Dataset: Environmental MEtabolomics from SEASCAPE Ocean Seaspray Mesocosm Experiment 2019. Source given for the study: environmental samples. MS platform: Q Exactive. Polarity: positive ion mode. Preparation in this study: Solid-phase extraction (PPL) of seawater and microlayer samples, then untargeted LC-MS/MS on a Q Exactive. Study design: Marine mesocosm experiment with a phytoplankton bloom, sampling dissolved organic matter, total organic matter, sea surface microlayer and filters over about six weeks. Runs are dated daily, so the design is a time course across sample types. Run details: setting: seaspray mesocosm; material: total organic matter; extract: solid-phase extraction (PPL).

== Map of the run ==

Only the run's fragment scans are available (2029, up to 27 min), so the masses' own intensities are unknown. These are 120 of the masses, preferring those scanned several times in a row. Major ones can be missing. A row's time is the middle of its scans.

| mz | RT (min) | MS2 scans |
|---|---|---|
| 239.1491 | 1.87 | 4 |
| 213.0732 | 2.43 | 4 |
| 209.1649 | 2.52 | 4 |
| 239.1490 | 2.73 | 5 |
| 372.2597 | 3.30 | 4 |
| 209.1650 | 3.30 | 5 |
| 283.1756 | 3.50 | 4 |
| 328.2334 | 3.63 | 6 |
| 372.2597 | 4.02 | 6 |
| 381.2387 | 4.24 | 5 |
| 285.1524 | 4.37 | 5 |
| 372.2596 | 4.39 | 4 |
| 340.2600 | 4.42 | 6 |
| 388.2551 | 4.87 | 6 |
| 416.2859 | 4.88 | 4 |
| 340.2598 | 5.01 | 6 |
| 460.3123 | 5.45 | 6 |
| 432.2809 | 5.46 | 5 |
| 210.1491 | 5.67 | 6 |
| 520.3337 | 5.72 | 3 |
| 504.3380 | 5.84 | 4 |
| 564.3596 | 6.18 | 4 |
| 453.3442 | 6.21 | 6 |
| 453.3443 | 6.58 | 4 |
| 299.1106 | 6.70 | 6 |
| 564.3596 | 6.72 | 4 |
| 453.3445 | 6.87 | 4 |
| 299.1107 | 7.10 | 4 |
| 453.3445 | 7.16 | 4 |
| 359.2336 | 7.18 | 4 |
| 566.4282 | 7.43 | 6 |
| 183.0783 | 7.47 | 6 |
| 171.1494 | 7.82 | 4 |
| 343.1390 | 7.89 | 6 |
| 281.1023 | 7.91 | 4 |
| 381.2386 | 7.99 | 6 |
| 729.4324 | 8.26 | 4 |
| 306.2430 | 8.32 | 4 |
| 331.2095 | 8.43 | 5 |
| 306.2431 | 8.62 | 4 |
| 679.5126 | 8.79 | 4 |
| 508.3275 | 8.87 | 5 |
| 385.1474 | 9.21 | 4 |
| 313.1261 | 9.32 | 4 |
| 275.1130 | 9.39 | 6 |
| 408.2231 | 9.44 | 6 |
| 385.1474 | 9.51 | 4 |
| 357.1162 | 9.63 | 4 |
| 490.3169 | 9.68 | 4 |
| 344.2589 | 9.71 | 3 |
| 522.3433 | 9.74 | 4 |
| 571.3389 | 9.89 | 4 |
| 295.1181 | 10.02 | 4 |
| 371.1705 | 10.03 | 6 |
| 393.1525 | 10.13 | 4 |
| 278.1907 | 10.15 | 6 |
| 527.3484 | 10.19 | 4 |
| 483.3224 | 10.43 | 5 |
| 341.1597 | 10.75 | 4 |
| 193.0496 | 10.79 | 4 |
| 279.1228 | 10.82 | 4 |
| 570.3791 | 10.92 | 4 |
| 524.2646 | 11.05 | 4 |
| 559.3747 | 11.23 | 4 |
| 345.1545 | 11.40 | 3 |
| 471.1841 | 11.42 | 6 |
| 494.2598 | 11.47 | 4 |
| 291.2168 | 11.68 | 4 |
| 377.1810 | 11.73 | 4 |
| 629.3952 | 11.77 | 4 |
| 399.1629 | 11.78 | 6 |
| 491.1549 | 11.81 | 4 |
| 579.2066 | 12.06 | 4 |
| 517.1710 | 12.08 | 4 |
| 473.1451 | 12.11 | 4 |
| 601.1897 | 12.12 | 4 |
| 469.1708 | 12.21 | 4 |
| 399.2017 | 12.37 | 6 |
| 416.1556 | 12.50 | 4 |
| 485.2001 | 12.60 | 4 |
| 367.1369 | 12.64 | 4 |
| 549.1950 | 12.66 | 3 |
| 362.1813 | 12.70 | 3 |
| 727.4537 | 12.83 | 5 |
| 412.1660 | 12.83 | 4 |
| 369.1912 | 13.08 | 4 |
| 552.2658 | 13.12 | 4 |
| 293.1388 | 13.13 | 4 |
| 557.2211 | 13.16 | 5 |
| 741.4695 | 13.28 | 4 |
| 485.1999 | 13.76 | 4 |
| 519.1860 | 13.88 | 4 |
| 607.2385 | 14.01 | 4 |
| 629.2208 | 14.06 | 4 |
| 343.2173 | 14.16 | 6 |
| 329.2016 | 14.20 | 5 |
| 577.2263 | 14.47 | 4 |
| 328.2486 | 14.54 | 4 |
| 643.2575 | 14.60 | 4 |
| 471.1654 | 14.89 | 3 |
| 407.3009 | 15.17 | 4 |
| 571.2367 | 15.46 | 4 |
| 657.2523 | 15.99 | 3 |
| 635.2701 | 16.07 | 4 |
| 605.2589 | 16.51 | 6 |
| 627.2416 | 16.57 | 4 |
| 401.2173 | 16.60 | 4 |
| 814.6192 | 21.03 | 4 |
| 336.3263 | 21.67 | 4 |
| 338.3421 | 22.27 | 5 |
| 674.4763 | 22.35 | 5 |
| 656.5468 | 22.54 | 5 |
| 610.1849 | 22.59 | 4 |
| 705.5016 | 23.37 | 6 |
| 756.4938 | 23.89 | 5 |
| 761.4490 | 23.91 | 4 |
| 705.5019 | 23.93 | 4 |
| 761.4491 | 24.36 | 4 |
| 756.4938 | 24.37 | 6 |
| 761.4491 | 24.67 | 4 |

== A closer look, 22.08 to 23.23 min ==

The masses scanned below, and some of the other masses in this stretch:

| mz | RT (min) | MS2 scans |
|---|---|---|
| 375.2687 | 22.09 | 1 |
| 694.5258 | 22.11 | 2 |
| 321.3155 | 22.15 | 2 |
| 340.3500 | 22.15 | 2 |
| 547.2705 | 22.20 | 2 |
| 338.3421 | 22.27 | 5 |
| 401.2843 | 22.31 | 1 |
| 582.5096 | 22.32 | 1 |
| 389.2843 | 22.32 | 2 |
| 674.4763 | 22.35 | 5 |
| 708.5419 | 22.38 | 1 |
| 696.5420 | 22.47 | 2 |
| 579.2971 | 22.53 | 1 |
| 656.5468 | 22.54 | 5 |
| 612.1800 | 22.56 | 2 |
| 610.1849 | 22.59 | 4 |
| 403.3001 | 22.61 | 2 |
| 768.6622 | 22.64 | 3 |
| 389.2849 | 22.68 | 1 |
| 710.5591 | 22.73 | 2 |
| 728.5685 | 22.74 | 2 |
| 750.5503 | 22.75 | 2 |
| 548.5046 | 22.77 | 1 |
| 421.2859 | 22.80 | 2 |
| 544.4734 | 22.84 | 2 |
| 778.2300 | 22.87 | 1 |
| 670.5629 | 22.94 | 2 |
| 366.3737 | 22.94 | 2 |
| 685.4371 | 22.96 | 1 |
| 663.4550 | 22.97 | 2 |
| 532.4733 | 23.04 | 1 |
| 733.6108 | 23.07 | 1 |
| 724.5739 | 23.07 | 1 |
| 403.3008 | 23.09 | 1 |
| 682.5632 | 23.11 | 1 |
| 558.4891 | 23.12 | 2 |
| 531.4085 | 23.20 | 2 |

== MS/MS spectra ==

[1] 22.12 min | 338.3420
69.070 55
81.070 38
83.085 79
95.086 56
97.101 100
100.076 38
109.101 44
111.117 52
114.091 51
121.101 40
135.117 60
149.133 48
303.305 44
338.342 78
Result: Likely formula C22H43NO ([M+H]+, ion C22H44NO+). Class: Fatty Acyls.
Annotated peaks: 69.070 C5H9+; 81.070 C6H9+; 83.085 C6H11+; 95.086 C7H11+; 97.101 C7H13+; 100.076 C5H10NO+; 109.101 C8H13+; 111.117 C8H15+; 114.091 C6H12NO+; 121.101 C9H13+; 135.117 C10H15+; 149.133 C11H17+; 303.305 C22H39+; 338.342 C22H44NO+ (precursor)

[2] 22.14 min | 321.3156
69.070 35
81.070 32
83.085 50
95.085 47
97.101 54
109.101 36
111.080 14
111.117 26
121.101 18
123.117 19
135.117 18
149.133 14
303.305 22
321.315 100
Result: The ion is C22H41O+. Class: Fatty Acyls.
Annotated peaks: 69.070 C5H9+; 81.070 C6H9+; 83.085 C6H11+; 95.085 C7H11+; 97.101 C7H13+; 109.101 C8H13+; 111.080 C7H11O+; 111.117 C8H15+; 121.101 C9H13+; 123.117 C9H15+; 135.117 C10H15+; 149.133 C11H17+; 303.305 C22H39+; 321.315 C22H41O+ (precursor)

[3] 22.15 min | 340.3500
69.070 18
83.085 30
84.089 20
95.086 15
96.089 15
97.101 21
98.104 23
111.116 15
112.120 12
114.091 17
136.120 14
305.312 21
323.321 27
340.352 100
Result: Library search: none. Formula: undetermined. Losses from the precursor: H2O + NH3 to 305.312. Small ions: 114.091 C6H12NO+, 97.101 C7H13+, 95.086 C7H11+, 83.085 C6H11+, 69.070 C5H9+.

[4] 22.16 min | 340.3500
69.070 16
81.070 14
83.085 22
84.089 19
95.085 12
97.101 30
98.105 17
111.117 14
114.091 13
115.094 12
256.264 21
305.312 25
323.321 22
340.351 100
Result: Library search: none. Formula: undetermined. Losses from the precursor: H2O + NH3 to 305.312. Small ions: 111.117 C8H15+, 97.101 C7H13+, 83.085 C6H11+, 81.070 C6H9+, 69.070 C5H9+.

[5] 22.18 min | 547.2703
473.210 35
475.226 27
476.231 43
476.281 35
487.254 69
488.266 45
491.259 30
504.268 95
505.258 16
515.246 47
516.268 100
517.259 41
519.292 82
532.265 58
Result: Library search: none. Formula: undetermined. Losses from the precursor: CH2O to 517.259.

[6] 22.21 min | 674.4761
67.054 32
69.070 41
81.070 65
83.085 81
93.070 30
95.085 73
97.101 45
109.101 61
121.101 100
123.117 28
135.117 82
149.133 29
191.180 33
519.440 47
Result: Likely formula C36H68NO8P ([M+H]+, ion C36H69NO8P+). Class: Glycerophospholipids.
Annotated peaks: 67.054 C5H7+; 69.070 C5H9+; 81.070 C6H9+; 83.085 C6H11+; 93.070 C7H9+; 95.085 C7H11+; 97.101 C7H13+; 109.101 C8H13+; 121.101 C9H13+; 123.117 C9H15+; 135.117 C10H15+; 149.133 C11H17+; 191.180 C14H23+; 519.440 C33H59O4+
Structure candidates for C36H68NO8P [M+H]+, most likely first: CCCCC=CCCCCCCCC(=O)OC(COC(=O)CCCCCCCC=CCCCCCC)COP(=O)(O)OCCNC 11%; CCCCC=CCCCCCCCC(=O)OCC(COP(=O)(O)OCCNC)OC(=O)CCCCCCCC=CCCCCCC 11%; none of these 78%

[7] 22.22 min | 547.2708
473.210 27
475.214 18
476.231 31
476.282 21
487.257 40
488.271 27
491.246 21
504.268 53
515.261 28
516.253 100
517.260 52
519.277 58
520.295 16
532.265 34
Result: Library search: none. Formula: undetermined. Losses from the precursor: CH2O to 517.260.

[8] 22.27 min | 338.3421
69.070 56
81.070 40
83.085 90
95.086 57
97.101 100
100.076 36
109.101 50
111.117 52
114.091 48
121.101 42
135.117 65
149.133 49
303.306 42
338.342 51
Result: Likely formula C22H43NO ([M+H]+, ion C22H44NO+). Class: Fatty Acyls.
Annotated peaks: 69.070 C5H9+; 81.070 C6H9+; 83.085 C6H11+; 95.086 C7H11+; 97.101 C7H13+; 100.076 C5H10NO+; 109.101 C8H13+; 111.117 C8H15+; 114.091 C6H12NO+; 121.101 C9H13+; 135.117 C10H15+; 149.133 C11H17+; 303.306 C22H39+; 338.342 C22H44NO+ (precursor)

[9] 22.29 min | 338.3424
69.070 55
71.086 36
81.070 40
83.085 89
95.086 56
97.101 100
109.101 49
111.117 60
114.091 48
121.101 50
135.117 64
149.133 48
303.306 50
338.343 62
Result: Lipid FA 22:1 amide (C22H43NO, [M+H]+), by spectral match. Compound class: fatty acid amide.
Annotated peaks: 69.070 C5H9+; 71.086 C5H11+; 81.070 C6H9+; 83.085 C6H11+; 95.086 C7H11+; 97.101 C7H13+; 109.101 C8H13+; 111.117 C8H15+; 114.091 C6H12NO+; 121.101 C9H13+; 135.117 C10H15+; 149.133 C11H17+; 303.306 C22H39+; 338.343 C22H44NO+ (precursor)

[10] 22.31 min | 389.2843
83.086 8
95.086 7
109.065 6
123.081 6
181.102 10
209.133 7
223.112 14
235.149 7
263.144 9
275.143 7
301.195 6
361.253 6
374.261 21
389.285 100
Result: Best ion formula, uncertain: C28H37O+. Another ion of the same compound would help confirm this.
Annotated peaks: 83.086 C6H11+; 95.086 C7H11+; 109.065 C7H9O+; 123.081 C8H11O+; 181.102 C14H13+; 209.133 C16H17+; 223.112 C16H15O+; 235.149 C18H19+; 263.144 C19H19O+; 275.143 C20H19O+; 301.195 C23H25+; 361.253 C26H33O+; 374.261 C27H34O+•; 389.285 C28H37O+ (precursor)

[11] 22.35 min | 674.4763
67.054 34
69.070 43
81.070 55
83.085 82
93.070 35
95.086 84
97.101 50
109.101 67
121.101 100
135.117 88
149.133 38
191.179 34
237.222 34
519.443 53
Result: Likely formula C36H68NO8P ([M+H]+, ion C36H69NO8P+). Class: Glycerophospholipids.
Annotated peaks: 67.054 C5H7+; 69.070 C5H9+; 81.070 C6H9+; 83.085 C6H11+; 93.070 C7H9+; 95.086 C7H11+; 97.101 C7H13+; 109.101 C8H13+; 121.101 C9H13+; 135.117 C10H15+; 149.133 C11H17+; 191.179 C14H23+; 237.222 C16H29O+; 519.443 C33H59O4+
Structure candidates for C36H68NO8P [M+H]+, most likely first: CCCCC=CCCCCCCCC(=O)OC(COC(=O)CCCCCCCC=CCCCCCC)COP(=O)(O)OCCNC 11%; CCCCC=CCCCCCCCC(=O)OCC(COP(=O)(O)OCCNC)OC(=O)CCCCCCCC=CCCCCCC 11%; none of these 78%

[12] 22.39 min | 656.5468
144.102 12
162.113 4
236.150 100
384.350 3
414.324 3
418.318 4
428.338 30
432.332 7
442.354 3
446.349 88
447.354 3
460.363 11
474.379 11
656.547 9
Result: Level 3: DGTS 28:0 | C38H73NO7 | [M+H]+.
Annotated peaks: 144.102 C7H14NO2+; 162.113 C7H16NO3+; 236.150 C10H22NO5+; 428.338 C24H46NO5+; 432.332 C23H46NO6+; 446.349 C24H48NO6+; 460.363 C25H50NO6+; 474.379 C26H52NO6+; 656.547 C38H74NO7+ (precursor)

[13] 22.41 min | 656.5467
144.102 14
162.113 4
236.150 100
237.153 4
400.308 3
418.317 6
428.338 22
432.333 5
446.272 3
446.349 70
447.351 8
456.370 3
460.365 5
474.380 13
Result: DGTS 28:0, C38H73NO7, [M+H]+; DGTS or DGTA betaine lipid by its class-specific fragments.
Annotated peaks: 144.102 C7H14NO2+; 162.113 C7H16NO3+; 236.150 C10H22NO5+; 418.317 C22H44NO6+; 428.338 C24H46NO5+; 432.333 C23H46NO6+; 446.349 C24H48NO6+; 474.380 C26H52NO6+

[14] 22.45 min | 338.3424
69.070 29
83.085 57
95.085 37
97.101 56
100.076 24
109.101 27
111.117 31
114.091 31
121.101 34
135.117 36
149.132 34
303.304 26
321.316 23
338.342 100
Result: Likely formula C22H43NO ([M+H]+, ion C22H44NO+). Class: Fatty Acyls.
Annotated peaks: 69.070 C5H9+; 83.085 C6H11+; 95.085 C7H11+; 97.101 C7H13+; 100.076 C5H10NO+; 109.101 C8H13+; 111.117 C8H15+; 114.091 C6H12NO+; 121.101 C9H13+; 135.117 C10H15+; 149.132 C11H17+; 303.304 C22H39+; 321.316 C22H41O+; 338.342 C22H44NO+ (precursor)

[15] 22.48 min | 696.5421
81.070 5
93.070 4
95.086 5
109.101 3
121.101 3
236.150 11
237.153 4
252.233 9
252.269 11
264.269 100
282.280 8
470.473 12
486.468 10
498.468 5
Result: HexCer 18:1;O2/16:2, C40H73NO8, [M+H]+; hexosylceramide by its class-specific fragments. Double-bond positions are not determined.
Annotated peaks: 81.070 C6H9+; 95.086 C7H11+; 236.150 C10H22NO5+; 252.233 C16H30NO+; 252.269 C17H34N+; 264.269 C18H34N+; 282.280 C18H36NO+; 470.473 C33H60N+; 486.468 C33H60NO+; 498.468 C34H60NO+

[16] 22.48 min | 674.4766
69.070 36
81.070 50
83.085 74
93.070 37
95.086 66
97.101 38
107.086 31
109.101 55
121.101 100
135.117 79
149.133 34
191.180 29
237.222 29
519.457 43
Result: Likely formula C36H68NO8P ([M+H]+, ion C36H69NO8P+). Class: Glycerophospholipids.
Annotated peaks: 69.070 C5H9+; 81.070 C6H9+; 83.085 C6H11+; 93.070 C7H9+; 95.086 C7H11+; 97.101 C7H13+; 107.086 C8H11+; 109.101 C8H13+; 121.101 C9H13+; 135.117 C10H15+; 149.133 C11H17+; 191.180 C14H23+; 237.222 C16H29O+
Structure candidates for C36H68NO8P [M+H]+, most likely first: CCCCC=CCCCCCCCC(=O)OC(COC(=O)CCCCCCCC=CCCCCCC)COP(=O)(O)OCCNC 11%; CCCCC=CCCCCCCCC(=O)OCC(COP(=O)(O)OCCNC)OC(=O)CCCCCCCC=CCCCCCC 11%; none of these 78%

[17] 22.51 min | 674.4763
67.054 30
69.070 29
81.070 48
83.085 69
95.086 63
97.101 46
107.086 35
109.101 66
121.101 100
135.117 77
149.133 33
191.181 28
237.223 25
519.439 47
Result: Likely formula C36H68NO8P ([M+H]+, ion C36H69NO8P+). Class: Glycerophospholipids.
Annotated peaks: 67.054 C5H7+; 69.070 C5H9+; 81.070 C6H9+; 83.085 C6H11+; 95.086 C7H11+; 97.101 C7H13+; 107.086 C8H11+; 109.101 C8H13+; 121.101 C9H13+; 135.117 C10H15+; 149.133 C11H17+
Structure candidates for C36H68NO8P [M+H]+, most likely first: CCCCC=CCCCCCCCC(=O)OC(COC(=O)CCCCCCCC=CCCCCCC)COP(=O)(O)OCCNC 11%; CCCCC=CCCCCCCCC(=O)OCC(COP(=O)(O)OCCNC)OC(=O)CCCCCCCC=CCCCCCC 11%; none of these 78%

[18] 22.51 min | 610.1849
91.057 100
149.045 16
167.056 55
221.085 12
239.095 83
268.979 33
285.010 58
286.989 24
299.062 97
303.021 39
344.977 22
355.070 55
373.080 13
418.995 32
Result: Reads as siloxane background ion.

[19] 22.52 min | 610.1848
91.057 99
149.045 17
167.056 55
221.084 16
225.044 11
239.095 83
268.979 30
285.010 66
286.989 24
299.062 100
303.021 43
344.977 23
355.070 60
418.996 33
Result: Reads as siloxane background ion.

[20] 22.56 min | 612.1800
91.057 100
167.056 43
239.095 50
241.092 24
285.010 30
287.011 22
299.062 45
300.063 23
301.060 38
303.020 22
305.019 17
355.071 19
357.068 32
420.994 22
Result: Reads as siloxane background ion. This scan alone may not settle the call.

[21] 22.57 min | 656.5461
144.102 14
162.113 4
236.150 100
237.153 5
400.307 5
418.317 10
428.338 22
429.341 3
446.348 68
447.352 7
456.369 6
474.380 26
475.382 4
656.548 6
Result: [M+H]+ of DGTS 28:0, C38H73NO7 (rule-based lipid annotation).
Annotated peaks: 144.102 C7H14NO2+; 162.113 C7H16NO3+; 236.150 C10H22NO5+; 400.307 C22H42NO5+; 418.317 C22H44NO6+; 428.338 C24H46NO5+; 446.348 C24H48NO6+; 456.369 C26H50NO5+; 474.380 C26H52NO6+; 656.548 C38H74NO7+ (precursor)

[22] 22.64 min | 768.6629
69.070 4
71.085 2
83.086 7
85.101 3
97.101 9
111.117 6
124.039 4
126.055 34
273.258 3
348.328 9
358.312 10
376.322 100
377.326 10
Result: Best ion formula, uncertain: C48H86N3O4+.
Annotated peaks: 69.070 C5H9+; 83.086 C6H11+; 97.101 C7H13+; 111.117 C8H15+; 126.055 C6H8NO2+; 358.312 C24H40NO+; 376.322 C24H42NO2+

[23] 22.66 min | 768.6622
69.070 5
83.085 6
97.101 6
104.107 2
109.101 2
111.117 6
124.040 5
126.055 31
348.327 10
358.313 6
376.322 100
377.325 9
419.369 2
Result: Best ion formula, uncertain: C48H86N3O4+.
Annotated peaks: 69.070 C5H9+; 83.085 C6H11+; 97.101 C7H13+; 111.117 C8H15+; 124.040 C6H6NO2+; 126.055 C6H8NO2+; 348.327 C23H42NO+; 376.322 C24H42NO2+

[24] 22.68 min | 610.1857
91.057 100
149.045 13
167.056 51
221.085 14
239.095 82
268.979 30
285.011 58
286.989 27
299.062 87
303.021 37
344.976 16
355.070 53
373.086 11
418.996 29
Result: Reads as siloxane background ion.

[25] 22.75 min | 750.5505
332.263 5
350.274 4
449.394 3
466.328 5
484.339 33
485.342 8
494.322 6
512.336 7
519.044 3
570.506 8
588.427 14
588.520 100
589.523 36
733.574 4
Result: A weak lead: HexCer 35:2;O3, C41H77NO9, [M+Na]+. This scan alone may not settle the call.
Annotated peaks: 484.339 C27H48O7+•; 588.520 C34H70NO6+

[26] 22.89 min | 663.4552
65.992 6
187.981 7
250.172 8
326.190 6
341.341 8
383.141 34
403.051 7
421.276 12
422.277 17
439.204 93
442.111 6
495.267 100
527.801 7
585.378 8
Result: [M+H]+ of C42H63O4P, probably Tris(2,4-di-tert-butylphenyl)phosphate, CC(C)(C)c1ccc(OP(=O)(Oc2ccc(C(C)(C)C)cc2C(C)(C)C)Oc2ccc(C(C)(C)C)cc2C(C)(C)C)c(C(C)(C)C)c1. Class: Organic phosphoric acids and derivatives. This scan alone may not settle the call.
Annotated peaks: 383.141 C22H24O4P+; 439.204 C26H32O4P+; 495.267 C30H40O4P+
Structure candidates for C42H63O4P [M+H]+, most likely first: Tris(2,4-di-tert-butylphenyl)phosphate, CC(C)(C)c1ccc(OP(=O)(Oc2ccc(C(C)(C)C)cc2C(C)(C)C)Oc2ccc(C(C)(C)C)cc2C(C)(C)C)c(C(C)(C)C)c1 77%; tris(3,5-ditert-butylphenyl) phosphate, CC(C)(C)c1cc(OP(=O)(Oc2cc(C(C)(C)C)cc(C(C)(C)C)c2)Oc2cc(C(C)(C)C)cc(C(C)(C)C)c2)cc(C(C)(C)C)c1 3%; none of these 20%

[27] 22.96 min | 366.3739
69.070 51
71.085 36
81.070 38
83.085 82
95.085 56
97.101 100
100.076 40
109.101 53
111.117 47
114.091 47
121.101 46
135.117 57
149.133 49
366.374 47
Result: A weak lead: FA 24:1 amide, C24H47NO, [M+H]+.
Annotated peaks: 69.070 C5H9+; 71.085 C5H11+; 81.070 C6H9+; 83.085 C6H11+; 95.085 C7H11+; 97.101 C7H13+; 100.076 C5H10NO+; 109.101 C8H13+; 111.117 C8H15+; 114.091 C6H12NO+; 121.101 C9H13+; 135.117 C10H15+; 149.133 C11H17+; 366.374 C24H48NO+ (precursor)

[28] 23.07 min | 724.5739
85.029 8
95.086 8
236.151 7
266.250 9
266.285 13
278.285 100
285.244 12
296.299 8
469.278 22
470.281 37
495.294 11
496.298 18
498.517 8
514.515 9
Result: Likely formula C42H77NO8 ([M+H]+, ion C42H78NO8+). This scan alone may not settle the call.
Annotated peaks: 85.029 C4H5O2+; 95.086 C7H11+; 266.285 C18H36N+; 278.285 C19H36N+

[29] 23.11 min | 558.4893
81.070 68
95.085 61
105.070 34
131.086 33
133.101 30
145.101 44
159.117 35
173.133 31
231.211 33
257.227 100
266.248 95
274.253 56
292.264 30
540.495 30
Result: A weak lead: Cer 36:5;O2, C36H63NO3, [M+H]+.
Annotated peaks: 81.070 C6H9+; 95.085 C7H11+; 105.070 C8H9+; 131.086 C10H11+; 133.101 C10H13+; 145.101 C11H13+; 159.117 C12H15+; 173.133 C13H17+; 231.211 C17H27+; 257.227 C19H29+; 266.248 C17H32NO+; 274.253 C19H32N+; 292.264 C19H34NO+

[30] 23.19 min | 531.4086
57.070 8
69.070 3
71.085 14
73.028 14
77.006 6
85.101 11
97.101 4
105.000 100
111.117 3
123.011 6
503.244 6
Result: [M+H]+ of C30H58O5S; probably CCCCCCCCCCCCOC(=O)CCSCCC(=O)OCCCCCCC(O)CCCCC or a near isomer. Class: Carboxylic acids and derivatives.
Annotated peaks: 57.070 C4H9+; 71.085 C5H11+; 73.028 C3H5O2+; 77.006 C2H5OS+; 85.101 C6H13+; 97.101 C7H13+; 105.000 C3H5O2S+; 123.011 C3H7O3S+

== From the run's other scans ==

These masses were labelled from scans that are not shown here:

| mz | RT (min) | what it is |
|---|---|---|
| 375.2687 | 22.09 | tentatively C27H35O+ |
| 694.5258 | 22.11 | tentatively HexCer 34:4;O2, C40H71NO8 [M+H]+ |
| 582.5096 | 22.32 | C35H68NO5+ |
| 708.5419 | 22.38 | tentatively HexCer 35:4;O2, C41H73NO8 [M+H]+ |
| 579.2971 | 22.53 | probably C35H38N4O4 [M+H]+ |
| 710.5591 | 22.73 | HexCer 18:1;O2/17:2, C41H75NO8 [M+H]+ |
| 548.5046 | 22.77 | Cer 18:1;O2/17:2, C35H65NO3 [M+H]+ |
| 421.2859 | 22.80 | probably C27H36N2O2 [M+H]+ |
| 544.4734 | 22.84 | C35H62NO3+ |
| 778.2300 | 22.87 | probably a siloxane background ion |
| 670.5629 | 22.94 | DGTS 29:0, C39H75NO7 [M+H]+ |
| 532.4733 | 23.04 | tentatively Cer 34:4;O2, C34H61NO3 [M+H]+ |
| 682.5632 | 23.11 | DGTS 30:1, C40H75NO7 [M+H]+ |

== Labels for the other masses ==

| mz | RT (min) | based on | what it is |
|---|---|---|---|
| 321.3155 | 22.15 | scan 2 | C22H41O+ |
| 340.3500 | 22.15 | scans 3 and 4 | unassigned |
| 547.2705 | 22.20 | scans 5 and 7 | unassigned |
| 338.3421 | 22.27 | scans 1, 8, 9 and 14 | putatively FA 22:1 amide, C22H43NO [M+H]+, usually a lab contaminant |
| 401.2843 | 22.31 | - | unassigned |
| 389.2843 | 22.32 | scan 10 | tentatively C28H37O+ |
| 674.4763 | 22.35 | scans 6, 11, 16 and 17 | probably C36H68NO8P [M+H]+ |
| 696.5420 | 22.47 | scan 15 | HexCer 18:1;O2/16:2, C40H73NO8 [M+H]+ |
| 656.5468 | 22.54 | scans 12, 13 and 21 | DGTS 28:0, C38H73NO7 [M+H]+ |
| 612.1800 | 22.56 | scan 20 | probably a siloxane background ion |
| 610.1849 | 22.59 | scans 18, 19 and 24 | probably a siloxane background ion |
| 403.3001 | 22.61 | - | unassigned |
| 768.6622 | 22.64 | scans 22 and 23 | tentatively C48H86N3O4+ |
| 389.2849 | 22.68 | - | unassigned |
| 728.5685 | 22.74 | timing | probably [M+H]+ of the molecule that gives 750.5503 (tentatively HexCer 35:2;O3) |
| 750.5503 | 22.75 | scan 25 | tentatively HexCer 35:2;O3, C41H77NO9 [M+Na]+ |
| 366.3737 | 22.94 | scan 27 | tentatively FA 24:1 amide, C24H47NO [M+H]+, usually a lab contaminant |
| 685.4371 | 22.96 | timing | probably [M+Na]+ of the molecule that gives 663.4550 (likely Tris(2,4-di-tert-butylphenyl)phosphate), usually a lab contaminant |
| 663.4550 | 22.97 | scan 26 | likely Tris(2,4-di-tert-butylphenyl)phosphate, C42H63O4P [M+H]+, usually a lab contaminant |
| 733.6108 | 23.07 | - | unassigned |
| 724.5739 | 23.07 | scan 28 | probably C42H77NO8 [M+H]+ |
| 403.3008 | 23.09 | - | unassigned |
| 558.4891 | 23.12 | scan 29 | tentatively Cer 36:5;O2, C36H63NO3 [M+H]+ |
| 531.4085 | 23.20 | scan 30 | likely CCCCCCCCCCCCOC(=O)CCSCCC(=O)OCCCCCCC(O)CCCCC or an isomer, C30H58O5S [M+H]+, usually a lab contaminant |

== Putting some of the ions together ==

- At 22.75 min, 2 masses probably come from one molecule, tentatively HexCer 35:2;O3 (C41H77NO9): 750.5503 [M+Na]+ and 728.5685 [M+H]+.
- At 22.97 min, 2 masses probably come from one molecule, likely Tris(2,4-di-tert-butylphenyl)phosphate (C42H63O4P), usually a lab contaminant: 663.4550 [M+H]+ and 685.4371 [M+Na]+.